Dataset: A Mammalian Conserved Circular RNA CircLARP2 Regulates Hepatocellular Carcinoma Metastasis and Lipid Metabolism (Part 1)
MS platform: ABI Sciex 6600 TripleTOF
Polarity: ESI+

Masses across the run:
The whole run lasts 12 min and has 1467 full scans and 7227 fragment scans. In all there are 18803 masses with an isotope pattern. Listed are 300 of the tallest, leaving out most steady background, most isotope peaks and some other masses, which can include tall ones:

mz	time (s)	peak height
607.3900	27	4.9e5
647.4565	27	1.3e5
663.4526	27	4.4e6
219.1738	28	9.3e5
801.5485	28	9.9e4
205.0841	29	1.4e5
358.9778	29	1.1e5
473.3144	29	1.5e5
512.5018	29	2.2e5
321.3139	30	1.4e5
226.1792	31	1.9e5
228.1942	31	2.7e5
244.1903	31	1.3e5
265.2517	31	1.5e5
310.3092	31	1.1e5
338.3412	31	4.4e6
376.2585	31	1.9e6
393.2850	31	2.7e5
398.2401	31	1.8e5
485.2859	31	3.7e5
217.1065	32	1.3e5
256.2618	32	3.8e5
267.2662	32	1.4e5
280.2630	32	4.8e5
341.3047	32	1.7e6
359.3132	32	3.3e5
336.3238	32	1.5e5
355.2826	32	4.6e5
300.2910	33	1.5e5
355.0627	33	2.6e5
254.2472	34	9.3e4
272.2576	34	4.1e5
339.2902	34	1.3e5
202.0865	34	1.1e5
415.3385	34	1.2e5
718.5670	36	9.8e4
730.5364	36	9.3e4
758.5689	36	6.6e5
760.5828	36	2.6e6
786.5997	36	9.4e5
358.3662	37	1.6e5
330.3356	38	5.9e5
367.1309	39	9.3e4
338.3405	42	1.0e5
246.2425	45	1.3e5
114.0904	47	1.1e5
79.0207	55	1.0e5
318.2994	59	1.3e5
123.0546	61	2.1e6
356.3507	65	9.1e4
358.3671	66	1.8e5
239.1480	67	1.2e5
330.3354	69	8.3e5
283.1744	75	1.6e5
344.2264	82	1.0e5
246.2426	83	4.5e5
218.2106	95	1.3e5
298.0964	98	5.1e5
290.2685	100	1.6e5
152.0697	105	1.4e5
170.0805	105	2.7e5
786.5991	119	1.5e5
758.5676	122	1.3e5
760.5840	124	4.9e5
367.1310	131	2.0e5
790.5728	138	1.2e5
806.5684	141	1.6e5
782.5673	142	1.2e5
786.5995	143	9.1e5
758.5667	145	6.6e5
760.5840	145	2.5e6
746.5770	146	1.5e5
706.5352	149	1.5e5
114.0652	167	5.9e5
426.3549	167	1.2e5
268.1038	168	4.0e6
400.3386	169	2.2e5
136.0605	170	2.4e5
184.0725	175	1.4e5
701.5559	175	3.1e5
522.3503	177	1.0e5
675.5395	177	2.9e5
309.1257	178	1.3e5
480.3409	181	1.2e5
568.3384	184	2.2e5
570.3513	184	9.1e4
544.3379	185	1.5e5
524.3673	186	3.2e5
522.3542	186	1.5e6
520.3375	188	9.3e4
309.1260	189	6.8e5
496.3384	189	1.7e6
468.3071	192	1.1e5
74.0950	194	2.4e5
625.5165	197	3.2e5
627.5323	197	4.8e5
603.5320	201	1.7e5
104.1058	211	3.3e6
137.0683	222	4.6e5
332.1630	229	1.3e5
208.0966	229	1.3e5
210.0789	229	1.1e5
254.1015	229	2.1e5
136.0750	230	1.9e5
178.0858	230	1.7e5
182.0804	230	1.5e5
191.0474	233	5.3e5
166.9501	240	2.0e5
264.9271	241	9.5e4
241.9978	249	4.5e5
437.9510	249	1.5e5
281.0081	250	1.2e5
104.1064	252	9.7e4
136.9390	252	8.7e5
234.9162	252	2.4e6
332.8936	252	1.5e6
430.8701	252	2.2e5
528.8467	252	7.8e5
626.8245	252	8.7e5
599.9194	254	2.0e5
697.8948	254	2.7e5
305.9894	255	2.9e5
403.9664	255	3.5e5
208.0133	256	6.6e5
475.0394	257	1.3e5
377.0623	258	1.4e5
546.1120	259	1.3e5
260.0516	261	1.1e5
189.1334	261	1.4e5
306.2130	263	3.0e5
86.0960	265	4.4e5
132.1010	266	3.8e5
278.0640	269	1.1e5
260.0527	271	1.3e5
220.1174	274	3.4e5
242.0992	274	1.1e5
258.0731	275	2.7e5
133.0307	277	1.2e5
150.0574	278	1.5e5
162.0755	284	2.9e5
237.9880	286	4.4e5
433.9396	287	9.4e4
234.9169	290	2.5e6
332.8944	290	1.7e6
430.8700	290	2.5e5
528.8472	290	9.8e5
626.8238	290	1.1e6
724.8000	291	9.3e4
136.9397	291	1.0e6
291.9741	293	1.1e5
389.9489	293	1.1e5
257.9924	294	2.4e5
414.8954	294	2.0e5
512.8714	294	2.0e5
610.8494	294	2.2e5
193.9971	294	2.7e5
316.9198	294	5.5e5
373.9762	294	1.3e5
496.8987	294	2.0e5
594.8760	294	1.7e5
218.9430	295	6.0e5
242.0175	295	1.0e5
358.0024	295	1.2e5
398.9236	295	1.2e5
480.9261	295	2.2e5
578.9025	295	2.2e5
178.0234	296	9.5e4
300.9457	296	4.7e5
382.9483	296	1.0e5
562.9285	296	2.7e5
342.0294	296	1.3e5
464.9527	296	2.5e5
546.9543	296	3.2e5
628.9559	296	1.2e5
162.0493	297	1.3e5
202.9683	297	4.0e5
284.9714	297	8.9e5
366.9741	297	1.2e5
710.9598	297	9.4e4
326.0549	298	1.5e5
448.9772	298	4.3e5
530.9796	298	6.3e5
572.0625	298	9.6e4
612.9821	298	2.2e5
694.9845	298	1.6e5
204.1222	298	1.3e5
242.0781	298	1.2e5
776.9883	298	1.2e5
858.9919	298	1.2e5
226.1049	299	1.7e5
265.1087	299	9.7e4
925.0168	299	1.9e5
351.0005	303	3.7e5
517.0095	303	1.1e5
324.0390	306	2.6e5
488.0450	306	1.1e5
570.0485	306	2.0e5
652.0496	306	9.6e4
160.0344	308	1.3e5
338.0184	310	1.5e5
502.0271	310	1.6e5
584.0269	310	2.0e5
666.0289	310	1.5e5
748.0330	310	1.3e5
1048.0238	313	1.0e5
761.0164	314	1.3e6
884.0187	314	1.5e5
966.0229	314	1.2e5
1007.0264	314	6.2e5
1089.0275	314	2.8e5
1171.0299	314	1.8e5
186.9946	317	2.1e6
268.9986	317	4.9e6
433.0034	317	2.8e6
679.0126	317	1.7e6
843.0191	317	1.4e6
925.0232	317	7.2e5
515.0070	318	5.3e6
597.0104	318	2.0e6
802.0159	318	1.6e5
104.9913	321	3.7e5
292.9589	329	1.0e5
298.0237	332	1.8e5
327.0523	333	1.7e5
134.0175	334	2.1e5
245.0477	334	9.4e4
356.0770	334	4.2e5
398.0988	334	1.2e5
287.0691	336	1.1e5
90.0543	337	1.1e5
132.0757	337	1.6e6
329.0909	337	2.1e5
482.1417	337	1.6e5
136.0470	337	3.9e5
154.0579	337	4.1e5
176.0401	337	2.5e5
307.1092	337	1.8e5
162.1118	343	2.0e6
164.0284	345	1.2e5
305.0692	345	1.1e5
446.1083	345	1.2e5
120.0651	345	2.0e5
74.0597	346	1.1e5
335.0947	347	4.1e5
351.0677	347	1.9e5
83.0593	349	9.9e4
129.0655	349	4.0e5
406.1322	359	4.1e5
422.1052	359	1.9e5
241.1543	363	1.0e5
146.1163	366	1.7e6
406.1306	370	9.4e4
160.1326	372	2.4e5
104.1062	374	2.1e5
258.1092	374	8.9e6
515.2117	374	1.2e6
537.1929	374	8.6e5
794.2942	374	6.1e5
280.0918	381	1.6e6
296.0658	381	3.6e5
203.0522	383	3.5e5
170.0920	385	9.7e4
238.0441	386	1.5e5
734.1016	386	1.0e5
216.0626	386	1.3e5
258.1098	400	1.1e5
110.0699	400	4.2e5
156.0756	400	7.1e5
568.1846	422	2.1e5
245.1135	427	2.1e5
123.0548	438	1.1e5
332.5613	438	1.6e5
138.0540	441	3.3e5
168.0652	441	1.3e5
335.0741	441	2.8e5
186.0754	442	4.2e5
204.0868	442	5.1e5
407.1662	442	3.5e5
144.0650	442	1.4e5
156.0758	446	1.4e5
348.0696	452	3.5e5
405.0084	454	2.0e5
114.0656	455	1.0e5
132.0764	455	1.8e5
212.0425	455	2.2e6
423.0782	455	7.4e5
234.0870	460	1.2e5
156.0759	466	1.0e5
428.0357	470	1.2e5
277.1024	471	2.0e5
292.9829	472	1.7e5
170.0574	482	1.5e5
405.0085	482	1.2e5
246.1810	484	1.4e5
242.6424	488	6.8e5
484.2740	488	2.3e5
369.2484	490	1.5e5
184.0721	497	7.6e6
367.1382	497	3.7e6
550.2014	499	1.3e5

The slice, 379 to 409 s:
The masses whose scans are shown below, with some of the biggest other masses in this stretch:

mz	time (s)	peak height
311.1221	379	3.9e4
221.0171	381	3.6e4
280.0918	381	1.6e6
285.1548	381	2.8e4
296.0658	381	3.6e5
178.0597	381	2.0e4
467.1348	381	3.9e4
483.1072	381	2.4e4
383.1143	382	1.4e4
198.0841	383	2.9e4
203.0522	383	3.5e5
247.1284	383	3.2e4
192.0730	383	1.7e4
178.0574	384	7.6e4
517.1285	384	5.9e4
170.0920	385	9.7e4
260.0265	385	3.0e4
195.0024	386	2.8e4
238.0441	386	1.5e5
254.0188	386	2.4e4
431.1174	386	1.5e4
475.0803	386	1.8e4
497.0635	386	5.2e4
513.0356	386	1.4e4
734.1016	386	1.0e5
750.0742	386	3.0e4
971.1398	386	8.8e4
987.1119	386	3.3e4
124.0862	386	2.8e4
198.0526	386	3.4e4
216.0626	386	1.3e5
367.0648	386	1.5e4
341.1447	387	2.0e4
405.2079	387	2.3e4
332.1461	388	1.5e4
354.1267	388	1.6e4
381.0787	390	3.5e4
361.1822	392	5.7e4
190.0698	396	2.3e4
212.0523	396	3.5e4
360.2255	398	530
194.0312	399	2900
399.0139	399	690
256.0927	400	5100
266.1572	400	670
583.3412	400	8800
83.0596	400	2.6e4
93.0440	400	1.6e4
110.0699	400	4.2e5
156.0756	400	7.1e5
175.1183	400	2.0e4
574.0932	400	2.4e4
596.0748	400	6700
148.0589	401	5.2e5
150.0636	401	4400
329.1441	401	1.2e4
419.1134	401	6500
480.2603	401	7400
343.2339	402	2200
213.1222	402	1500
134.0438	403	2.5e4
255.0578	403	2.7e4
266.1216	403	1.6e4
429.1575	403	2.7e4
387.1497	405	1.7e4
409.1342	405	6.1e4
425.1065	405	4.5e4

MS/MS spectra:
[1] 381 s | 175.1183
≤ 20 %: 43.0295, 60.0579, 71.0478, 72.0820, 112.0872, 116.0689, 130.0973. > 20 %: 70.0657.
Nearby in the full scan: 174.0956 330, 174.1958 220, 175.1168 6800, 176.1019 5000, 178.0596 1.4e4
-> [M+H]+ of Arginine (C6H14N4O2); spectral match. N=C(N)NCCCC(N)C(=O)O. (Carboxylic acids and derivatives).
Assigned peaks:
- m/z 70.0657 C4H8N+
- m/z 112.0872 C5H10N3+ (loss of CH5NO2)
- m/z 130.0973 C5H12N3O+ (loss of CH3NO)

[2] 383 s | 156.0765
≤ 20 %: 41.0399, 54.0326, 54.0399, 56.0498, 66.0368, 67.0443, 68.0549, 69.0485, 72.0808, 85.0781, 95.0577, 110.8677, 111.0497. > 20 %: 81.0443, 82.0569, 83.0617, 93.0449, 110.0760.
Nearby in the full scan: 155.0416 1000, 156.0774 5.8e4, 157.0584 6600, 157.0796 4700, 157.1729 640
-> Best ion formula, uncertain: C6H10N3O2+. Another ion of the same compound would help confirm this.

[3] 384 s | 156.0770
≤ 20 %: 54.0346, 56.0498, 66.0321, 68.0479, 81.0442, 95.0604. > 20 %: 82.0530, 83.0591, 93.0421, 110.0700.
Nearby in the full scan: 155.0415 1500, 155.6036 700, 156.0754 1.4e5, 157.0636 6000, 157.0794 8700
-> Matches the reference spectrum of histidine. Formula C6H9N3O2, ion [M+H]+, structure c1(CC(N)C(=O)O)cnc[nH]1.
Assigned peaks:
- m/z 54.0346 C3H4N+
- m/z 56.0498 C3H6N+
- m/z 81.0442 C4H5N2+ (loss of C2H5NO2)
- m/z 83.0591 C4H7N2+ (loss of C2H3NO2)
- m/z 95.0604 C5H7N2+ (loss of CH3NO2)
- m/z 110.0700 C5H8N3+ histidine immonium

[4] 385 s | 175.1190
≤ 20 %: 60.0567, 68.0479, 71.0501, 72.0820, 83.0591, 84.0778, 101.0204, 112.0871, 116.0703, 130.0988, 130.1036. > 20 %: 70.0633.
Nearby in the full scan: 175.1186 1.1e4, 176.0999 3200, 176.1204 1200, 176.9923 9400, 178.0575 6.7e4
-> Putatively Arginine (C6H14N4O2, [M+H]+): N=C(N)NCCCC(N)C(=O)O.
Assigned peaks:
- m/z 71.0501 C4H7O+
- m/z 72.0820 C4H10N+
- m/z 112.0871 C5H10N3+ (loss of CH5NO2)
- m/z 116.0703 C5H10NO2+ (loss of CH5N3)

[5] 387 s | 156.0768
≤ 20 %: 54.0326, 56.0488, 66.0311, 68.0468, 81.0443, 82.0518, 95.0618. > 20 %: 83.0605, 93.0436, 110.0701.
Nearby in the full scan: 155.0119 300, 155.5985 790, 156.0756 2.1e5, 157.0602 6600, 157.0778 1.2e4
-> [M+H]+ of histidine (C6H9N3O2); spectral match. NC(Cc1cnc[nH]1)C(=O)O.
Assigned peaks:
- m/z 54.0326 C3H4N+
- m/z 56.0488 C3H6N+
- m/z 81.0443 C4H5N2+ (loss of C2H5NO2)
- m/z 83.0605 C4H7N2+ (loss of C2H3NO2)
- m/z 93.0436 C5H5N2+ (loss of CH5NO2)
- m/z 110.0701 C5H8N3+ histidine immonium

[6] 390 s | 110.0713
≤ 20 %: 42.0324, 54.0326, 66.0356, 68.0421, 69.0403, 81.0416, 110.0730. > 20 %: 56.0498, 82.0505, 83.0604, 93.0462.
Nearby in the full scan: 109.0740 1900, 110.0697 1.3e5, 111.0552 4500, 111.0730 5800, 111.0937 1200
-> Comes out with scan 3, whose fragments include this mass, so it may be a piece formed before the scan. Without that clue: Ion formula C5H8N3+; adduct and structure open. May be an in-source fragment.
Assigned peaks:
- m/z 42.0324 C2H4N+ (loss of C3H4N2)
- m/z 54.0326 C3H4N+ (loss of C2H4N2)
- m/z 56.0498 C3H6N+ (loss of C2H2N2)
- m/z 83.0604 C4H7N2+ (loss of HCN)

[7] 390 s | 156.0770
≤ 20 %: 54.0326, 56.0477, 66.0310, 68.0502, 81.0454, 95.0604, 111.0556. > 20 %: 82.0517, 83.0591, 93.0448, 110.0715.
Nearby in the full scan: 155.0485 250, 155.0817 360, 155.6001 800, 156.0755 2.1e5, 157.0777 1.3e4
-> [M+H]+ of histidine (C6H9N3O2); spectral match. NC(Cc1cnc[nH]1)C(=O)O. Class: Organic acids and derivatives > Carboxylic acids and derivatives.
Assigned peaks:
- m/z 54.0326 C3H4N+
- m/z 68.0502 C4H6N+ (loss of C2H4N2O2)
- m/z 81.0454 C4H5N2+ (loss of C2H5NO2)
- m/z 83.0591 C4H7N2+ (loss of C2H3NO2)
- m/z 93.0448 C5H5N2+ (loss of CH5NO2)
- m/z 95.0604 C5H7N2+ (loss of CH3NO2)
- m/z 110.0715 C5H8N3+ histidine immonium

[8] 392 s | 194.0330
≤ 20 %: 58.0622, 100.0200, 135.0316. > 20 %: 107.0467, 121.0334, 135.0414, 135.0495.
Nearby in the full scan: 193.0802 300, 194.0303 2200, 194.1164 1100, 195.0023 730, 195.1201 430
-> Comes out with scan 3, and together they fit one molecule, C6H9N3O2, as [M+H]+ there and [M+K]+ here. That would make the ion C6H9KN3O2+.

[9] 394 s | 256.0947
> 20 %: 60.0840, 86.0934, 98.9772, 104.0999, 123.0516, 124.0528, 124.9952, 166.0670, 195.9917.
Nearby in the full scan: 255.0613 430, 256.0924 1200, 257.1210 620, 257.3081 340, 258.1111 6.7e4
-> Ion formula C8H19NO6P+; adduct and structure open. This scan alone may not settle the call. Some main peaks are unassigned, so the spectrum may be mixed.

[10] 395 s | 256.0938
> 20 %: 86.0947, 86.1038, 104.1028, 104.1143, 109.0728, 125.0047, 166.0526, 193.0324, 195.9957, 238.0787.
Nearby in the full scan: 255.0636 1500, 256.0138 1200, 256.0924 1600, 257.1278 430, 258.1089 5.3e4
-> Ion formula C8H19NO6P+; adduct and structure open. This scan alone may not settle the call. Some main peaks are unassigned, so the spectrum may be mixed. The spectrum may be mixed.

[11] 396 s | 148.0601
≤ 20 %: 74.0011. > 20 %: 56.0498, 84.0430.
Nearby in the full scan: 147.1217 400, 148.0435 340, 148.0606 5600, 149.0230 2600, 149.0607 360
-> Ion formula C5H10NO4+; adduct and structure open. Class: Carboxylic acids and derivatives. May be an in-source fragment.
Assigned peaks:
- m/z 56.0498 C3H6N+ (loss of C2H4O4)
- m/z 84.0430 C4H6NO+ (loss of CH2O2 + H2O)

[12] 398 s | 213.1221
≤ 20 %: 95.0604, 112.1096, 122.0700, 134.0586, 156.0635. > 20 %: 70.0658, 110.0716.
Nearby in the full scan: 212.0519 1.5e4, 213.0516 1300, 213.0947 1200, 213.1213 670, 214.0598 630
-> Candidate ion formulas, none certain: C10H17N2O3+, score 0.47. Small ions: 95.0604 C5H7N2+, 70.0658 C4H8N+. Possible markers: 70.0658 (proline immonium). The spectrum may be mixed.

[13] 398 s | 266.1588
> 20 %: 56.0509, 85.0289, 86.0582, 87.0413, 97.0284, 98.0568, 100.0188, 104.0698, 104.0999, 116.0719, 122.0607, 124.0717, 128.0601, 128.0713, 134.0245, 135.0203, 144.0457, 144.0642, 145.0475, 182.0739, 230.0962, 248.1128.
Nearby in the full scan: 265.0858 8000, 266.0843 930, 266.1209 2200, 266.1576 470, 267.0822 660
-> Small ions: 122.0607 C7H8NO+, 104.0698 C4H10NO2+. The spectrum may be mixed.

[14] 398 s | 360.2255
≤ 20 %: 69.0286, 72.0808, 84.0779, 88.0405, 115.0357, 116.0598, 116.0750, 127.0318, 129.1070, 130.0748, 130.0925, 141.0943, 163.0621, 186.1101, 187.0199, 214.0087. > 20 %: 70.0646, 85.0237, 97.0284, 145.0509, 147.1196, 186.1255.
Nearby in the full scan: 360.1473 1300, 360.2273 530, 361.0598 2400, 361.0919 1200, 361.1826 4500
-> Small ions: 72.0808 C4H10N+, 70.0646 C4H8N+. Possible markers: 70.0646 (proline immonium). The spectrum may be mixed.

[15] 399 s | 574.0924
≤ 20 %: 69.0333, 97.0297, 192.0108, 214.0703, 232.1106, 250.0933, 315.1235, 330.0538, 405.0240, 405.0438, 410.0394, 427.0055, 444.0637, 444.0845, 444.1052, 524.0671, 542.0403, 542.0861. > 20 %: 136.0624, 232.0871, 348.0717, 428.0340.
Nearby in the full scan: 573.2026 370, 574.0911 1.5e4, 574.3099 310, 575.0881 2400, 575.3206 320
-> Likely formula C16H25N5O14P2 ([M+H]+, ion C16H26N5O14P2+). Class: Purine nucleotides.
Ranked candidates for C16H25N5O14P2 [M+H]+:
- CC1OC(OP(=O)(O)OP(=O)(O)OCC2OC(n3cnc4c(N)ncnc43)C(O)C2O)C(O)C(O)C1O 17%
- CC(OP(=O)(OCC1OC(n2cnc3c(N)ncnc32)C(O)C1O)OP(=O)(O)O)C(O)C(O)C(O)C=O 4%
- not listed 79%

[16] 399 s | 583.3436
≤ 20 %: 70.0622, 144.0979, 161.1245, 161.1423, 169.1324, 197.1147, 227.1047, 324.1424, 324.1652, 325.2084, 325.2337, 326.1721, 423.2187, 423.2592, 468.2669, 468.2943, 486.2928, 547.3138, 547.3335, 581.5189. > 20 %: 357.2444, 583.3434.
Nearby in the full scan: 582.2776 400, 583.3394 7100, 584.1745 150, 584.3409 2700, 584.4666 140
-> C29H41F2N10O+ fits the precursor's mass; [M+H]+ of C29H40F2N10O. Structure not assigned.
Assigned peaks:
- m/z 324.1652 C15H18N9+
- m/z 468.2669 C25H32F2N7+
- m/z 583.3434 C29H41F2N10O+ precursor

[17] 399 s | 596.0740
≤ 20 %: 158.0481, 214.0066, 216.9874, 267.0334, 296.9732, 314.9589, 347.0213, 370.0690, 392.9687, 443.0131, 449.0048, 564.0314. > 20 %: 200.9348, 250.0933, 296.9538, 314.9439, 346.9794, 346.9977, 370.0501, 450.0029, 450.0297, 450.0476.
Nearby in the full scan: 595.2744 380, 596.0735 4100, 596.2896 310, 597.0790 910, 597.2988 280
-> Appears at about the same time as scan 15, and the two masses fit one molecule, C16H25N5O14P2, as [M+H]+ there and [M+Na]+ here. [M+Na]+ of C16H25N5O14P2; a weak lead is COC1OC(COP(=O)(O)OP(=O)(O)OCC2OC(n3cnc4c(N)ncnc43)C(O)C2O)C(O)C1O or something close to it. Another ion of the same compound would help confirm this.

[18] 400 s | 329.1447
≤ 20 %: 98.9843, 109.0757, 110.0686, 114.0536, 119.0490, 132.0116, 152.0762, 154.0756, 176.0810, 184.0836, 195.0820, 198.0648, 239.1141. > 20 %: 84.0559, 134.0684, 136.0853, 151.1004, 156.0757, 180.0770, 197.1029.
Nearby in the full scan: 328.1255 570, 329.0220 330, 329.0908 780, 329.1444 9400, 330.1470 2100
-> Mass differences fit C5H8O4 to 197.1029. Small ions: 109.0757 C6H9N2+.

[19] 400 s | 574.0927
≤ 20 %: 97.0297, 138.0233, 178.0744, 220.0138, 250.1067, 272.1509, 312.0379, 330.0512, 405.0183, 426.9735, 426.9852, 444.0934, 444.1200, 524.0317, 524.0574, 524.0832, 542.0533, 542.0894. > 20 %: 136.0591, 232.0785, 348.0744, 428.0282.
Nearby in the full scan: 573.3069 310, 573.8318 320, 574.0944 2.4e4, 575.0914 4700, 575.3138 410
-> Comes out with scan 17, and together they fit one molecule, C16H25N5O14P2, as [M+Na]+ there and [M+H]+ here. The ion is then C16H26N5O14P2+.
Ranked candidates for C16H25N5O14P2 [M+H]+:
- CC1OC(OP(=O)(O)OP(=O)(O)OCC2OC(n3cnc4c(N)ncnc43)C(O)C2O)C(O)C(O)C1O 27%
- CC(OP(=O)(OCC1OC(n2cnc3c(N)ncnc32)C(O)C1O)OP(=O)(O)O)C(O)C(O)C(O)C=O 5%
- not listed 68%
Assigned peaks:
- m/z 524.0574 C15H20N5O12P2+

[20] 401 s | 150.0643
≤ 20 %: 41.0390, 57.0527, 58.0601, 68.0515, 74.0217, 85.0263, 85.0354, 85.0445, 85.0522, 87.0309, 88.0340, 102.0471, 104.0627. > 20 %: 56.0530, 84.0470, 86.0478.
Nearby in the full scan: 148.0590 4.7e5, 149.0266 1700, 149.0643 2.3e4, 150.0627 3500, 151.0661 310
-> Mass differences fit CH2O2 + H2O to 86.0478. Small ions: 41.0390 C3H5+.

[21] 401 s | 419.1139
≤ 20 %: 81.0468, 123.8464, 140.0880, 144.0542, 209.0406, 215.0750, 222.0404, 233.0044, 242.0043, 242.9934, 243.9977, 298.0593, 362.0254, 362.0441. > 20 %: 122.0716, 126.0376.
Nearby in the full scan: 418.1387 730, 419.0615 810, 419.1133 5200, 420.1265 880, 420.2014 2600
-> Best formula C20H17F3N4OS as [M+H]+; not identified further.
Assigned peaks:
- m/z 144.0542 C8H6N3+

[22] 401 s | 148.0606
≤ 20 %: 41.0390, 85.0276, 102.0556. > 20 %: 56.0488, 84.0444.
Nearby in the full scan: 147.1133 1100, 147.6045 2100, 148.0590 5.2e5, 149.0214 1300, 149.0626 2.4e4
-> C5H9NO4, seen as [M+H]+. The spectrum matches glutamic acid, NC(CCC(=O)O)C(=O)O (MSI level 2). Stereochemistry is not determined.
Assigned peaks:
- m/z 41.0390 C3H5+
- m/z 56.0488 C3H6N+ (loss of C2H4O4)
- m/z 84.0444 C4H6NO+ (loss of CH2O2 + H2O)
- m/z 85.0276 C4H5O2+ (loss of CH5NO2)
- m/z 102.0556 C4H8NO2+ (loss of CH2O2)

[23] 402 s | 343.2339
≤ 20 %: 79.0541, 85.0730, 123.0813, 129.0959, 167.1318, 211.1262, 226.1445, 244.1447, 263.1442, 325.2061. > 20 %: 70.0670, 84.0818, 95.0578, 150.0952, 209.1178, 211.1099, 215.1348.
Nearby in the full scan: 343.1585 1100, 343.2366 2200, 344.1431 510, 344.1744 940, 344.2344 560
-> Small ions: 123.0813 C8H11O+, 84.0818 C5H10N+, 79.0541 C6H7+. Possible markers: 84.0818 (lysine or pipecolate immonium).

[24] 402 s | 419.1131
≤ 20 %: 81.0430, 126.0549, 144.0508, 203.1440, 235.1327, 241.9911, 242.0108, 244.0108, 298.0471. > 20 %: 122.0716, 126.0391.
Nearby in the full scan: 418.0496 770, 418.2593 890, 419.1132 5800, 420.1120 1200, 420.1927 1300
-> Not annotated.

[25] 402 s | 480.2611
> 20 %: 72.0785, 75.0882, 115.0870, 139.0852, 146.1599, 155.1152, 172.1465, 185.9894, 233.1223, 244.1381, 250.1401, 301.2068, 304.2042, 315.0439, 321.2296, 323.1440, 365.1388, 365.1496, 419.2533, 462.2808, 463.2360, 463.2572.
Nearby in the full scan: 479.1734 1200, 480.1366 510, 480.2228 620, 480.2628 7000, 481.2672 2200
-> Mass differences fit NH3 to 463.2360. Small ions: 115.0870 C5H11N2O+.

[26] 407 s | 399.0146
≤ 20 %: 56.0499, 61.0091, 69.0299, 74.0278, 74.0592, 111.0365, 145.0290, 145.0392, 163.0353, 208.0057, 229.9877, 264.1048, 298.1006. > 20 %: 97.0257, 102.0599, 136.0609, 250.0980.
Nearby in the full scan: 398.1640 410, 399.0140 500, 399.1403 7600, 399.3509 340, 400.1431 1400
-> Small ions: 74.0592 C3H8NO+, 56.0499 C3H6N+. The spectrum may be mixed.

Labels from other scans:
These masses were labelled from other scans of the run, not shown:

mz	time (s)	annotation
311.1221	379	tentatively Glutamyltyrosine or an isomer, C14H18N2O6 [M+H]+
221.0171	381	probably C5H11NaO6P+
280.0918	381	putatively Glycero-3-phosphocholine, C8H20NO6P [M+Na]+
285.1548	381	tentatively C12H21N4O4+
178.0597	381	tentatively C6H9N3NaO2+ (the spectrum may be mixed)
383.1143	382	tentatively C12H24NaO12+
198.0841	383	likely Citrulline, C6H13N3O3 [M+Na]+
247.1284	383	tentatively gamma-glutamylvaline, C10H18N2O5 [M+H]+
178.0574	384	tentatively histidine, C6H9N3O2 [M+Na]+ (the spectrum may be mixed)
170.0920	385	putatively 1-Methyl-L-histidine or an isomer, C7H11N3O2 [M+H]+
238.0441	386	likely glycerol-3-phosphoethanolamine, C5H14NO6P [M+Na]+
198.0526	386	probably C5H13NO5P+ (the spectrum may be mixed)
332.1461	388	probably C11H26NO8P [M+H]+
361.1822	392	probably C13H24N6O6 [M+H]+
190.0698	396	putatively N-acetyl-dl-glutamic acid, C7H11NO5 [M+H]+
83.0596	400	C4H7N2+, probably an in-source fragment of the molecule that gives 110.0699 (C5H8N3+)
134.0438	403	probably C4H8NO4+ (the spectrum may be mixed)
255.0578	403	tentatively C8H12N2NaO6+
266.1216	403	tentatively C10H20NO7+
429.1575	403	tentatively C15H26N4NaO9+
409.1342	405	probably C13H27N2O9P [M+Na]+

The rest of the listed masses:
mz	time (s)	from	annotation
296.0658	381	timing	probably [M+K]+ of the molecule that gives 280.0918 (putatively Glycero-3-phosphocholine)
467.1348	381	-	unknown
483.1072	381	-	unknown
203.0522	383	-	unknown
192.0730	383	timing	probably [M+Na]+ of the molecule that gives 170.0920 (putatively 1-Methyl-L-histidine or an isomer)
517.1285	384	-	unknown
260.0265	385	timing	probably [M+2Na-H]+ of the molecule that gives 238.0441 (likely glycerol-3-phosphoethanolamine)
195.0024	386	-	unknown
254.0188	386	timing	probably [M+K]+ of the molecule that gives 238.0441 (likely glycerol-3-phosphoethanolamine)
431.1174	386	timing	probably [2M+H]+ of the molecule that gives 238.0441 (likely glycerol-3-phosphoethanolamine)
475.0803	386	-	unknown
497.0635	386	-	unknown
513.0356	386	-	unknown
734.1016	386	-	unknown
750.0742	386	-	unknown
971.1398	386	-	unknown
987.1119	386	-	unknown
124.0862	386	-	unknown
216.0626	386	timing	probably [M+H]+ of the molecule that gives 238.0441 (likely glycerol-3-phosphoethanolamine)
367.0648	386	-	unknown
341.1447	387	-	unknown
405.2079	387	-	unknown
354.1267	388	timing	probably [M+Na]+ of the molecule that gives 332.1461 (C11H26NO8P)
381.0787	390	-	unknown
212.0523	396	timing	probably [M+Na]+ of the molecule that gives 190.0698 (putatively N-acetyl-dl-glutamic acid)
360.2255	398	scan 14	unknown
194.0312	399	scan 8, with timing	probably [M+K]+ of the molecule that gives 156.0756 (putatively histidine)
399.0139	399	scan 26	unknown
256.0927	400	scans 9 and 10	probably C8H19NO6P+ (the spectrum may be mixed)
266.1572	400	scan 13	unknown
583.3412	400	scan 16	probably C29H40F2N10O [M+H]+
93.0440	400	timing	probably an in-source fragment of the molecule that gives 156.0756 (putatively histidine)
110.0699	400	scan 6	C5H8N3+
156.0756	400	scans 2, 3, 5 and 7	putatively histidine, C6H9N3O2 [M+H]+
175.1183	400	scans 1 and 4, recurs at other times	putatively Arginine, C6H14N4O2 [M+H]+ (perhaps background, or a peak's tail)
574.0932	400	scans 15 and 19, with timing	probably [M+H]+ of the molecule that gives 596.0748 (C16H25N5O14P2)
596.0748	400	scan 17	tentatively COC1OC(COP(=O)(O)OP(=O)(O)OCC2OC(n3cnc4c(N)ncnc43)C(O)C2O)C(O)C1O or an isomer, C16H25N5O14P2 [M+Na]+
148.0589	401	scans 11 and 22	putatively glutamic acid, C5H9NO4 [M+H]+
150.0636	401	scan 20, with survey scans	probably an isotope peak of 148.0589
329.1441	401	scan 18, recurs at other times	unknown (perhaps background, or a peak's tail)
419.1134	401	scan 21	probably C20H17F3N4OS [M+H]+
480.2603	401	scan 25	unknown
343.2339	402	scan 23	unknown
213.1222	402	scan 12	unknown
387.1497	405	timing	probably [M+H]+ of the molecule that gives 409.1342 (C13H27N2O9P)
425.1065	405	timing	probably [M+K]+ of the molecule that gives 409.1342 (C13H27N2O9P)

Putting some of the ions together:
- At 381 s, 2 masses probably come from one molecule, putatively Glycero-3-phosphocholine (C8H20NO6P): 280.0918 [M+Na]+ and 296.0658 [M+K]+.
- At 385 s, 2 masses probably come from one molecule, putatively 1-Methyl-L-histidine or an isomer (C7H11N3O2): 170.0920 [M+H]+ and 192.0730 [M+Na]+.
- At 386 s, 5 masses probably come from one molecule, likely glycerol-3-phosphoethanolamine (C5H14NO6P): 238.0441 [M+Na]+, 216.0626 [M+H]+, 254.0188 [M+K]+, 260.0265 [M+2Na-H]+ and 431.1174 [2M+H]+.
- At 388 s, 2 masses probably come from one molecule, C11H26NO8P: 332.1461 [M+H]+ and 354.1267 [M+Na]+.
- At 396 s, 2 masses probably come from one molecule, putatively N-acetyl-dl-glutamic acid (C7H11NO5): 190.0698 [M+H]+ and 212.0523 [M+Na]+.
- At 400 s, 3 masses probably come from one molecule, putatively histidine (C6H9N3O2): 156.0756 [M+H]+, 194.0312 [M+K]+ and 93.0440 fragment.
- At 400 s, 2 masses probably come from one molecule, tentatively COC1OC(COP(=O)(O)OP(=O)(O)OCC2OC(n3cnc4c(N)ncnc43)C(O)C2O)C(O)C1O or an isomer (C16H25N5O14P2): 596.0748 [M+Na]+ and 574.0932 [M+H]+.
- At 405 s, 3 masses probably come from one molecule, C13H27N2O9P: 409.1342 [M+Na]+, 387.1497 [M+H]+ and 425.1065 [M+K]+.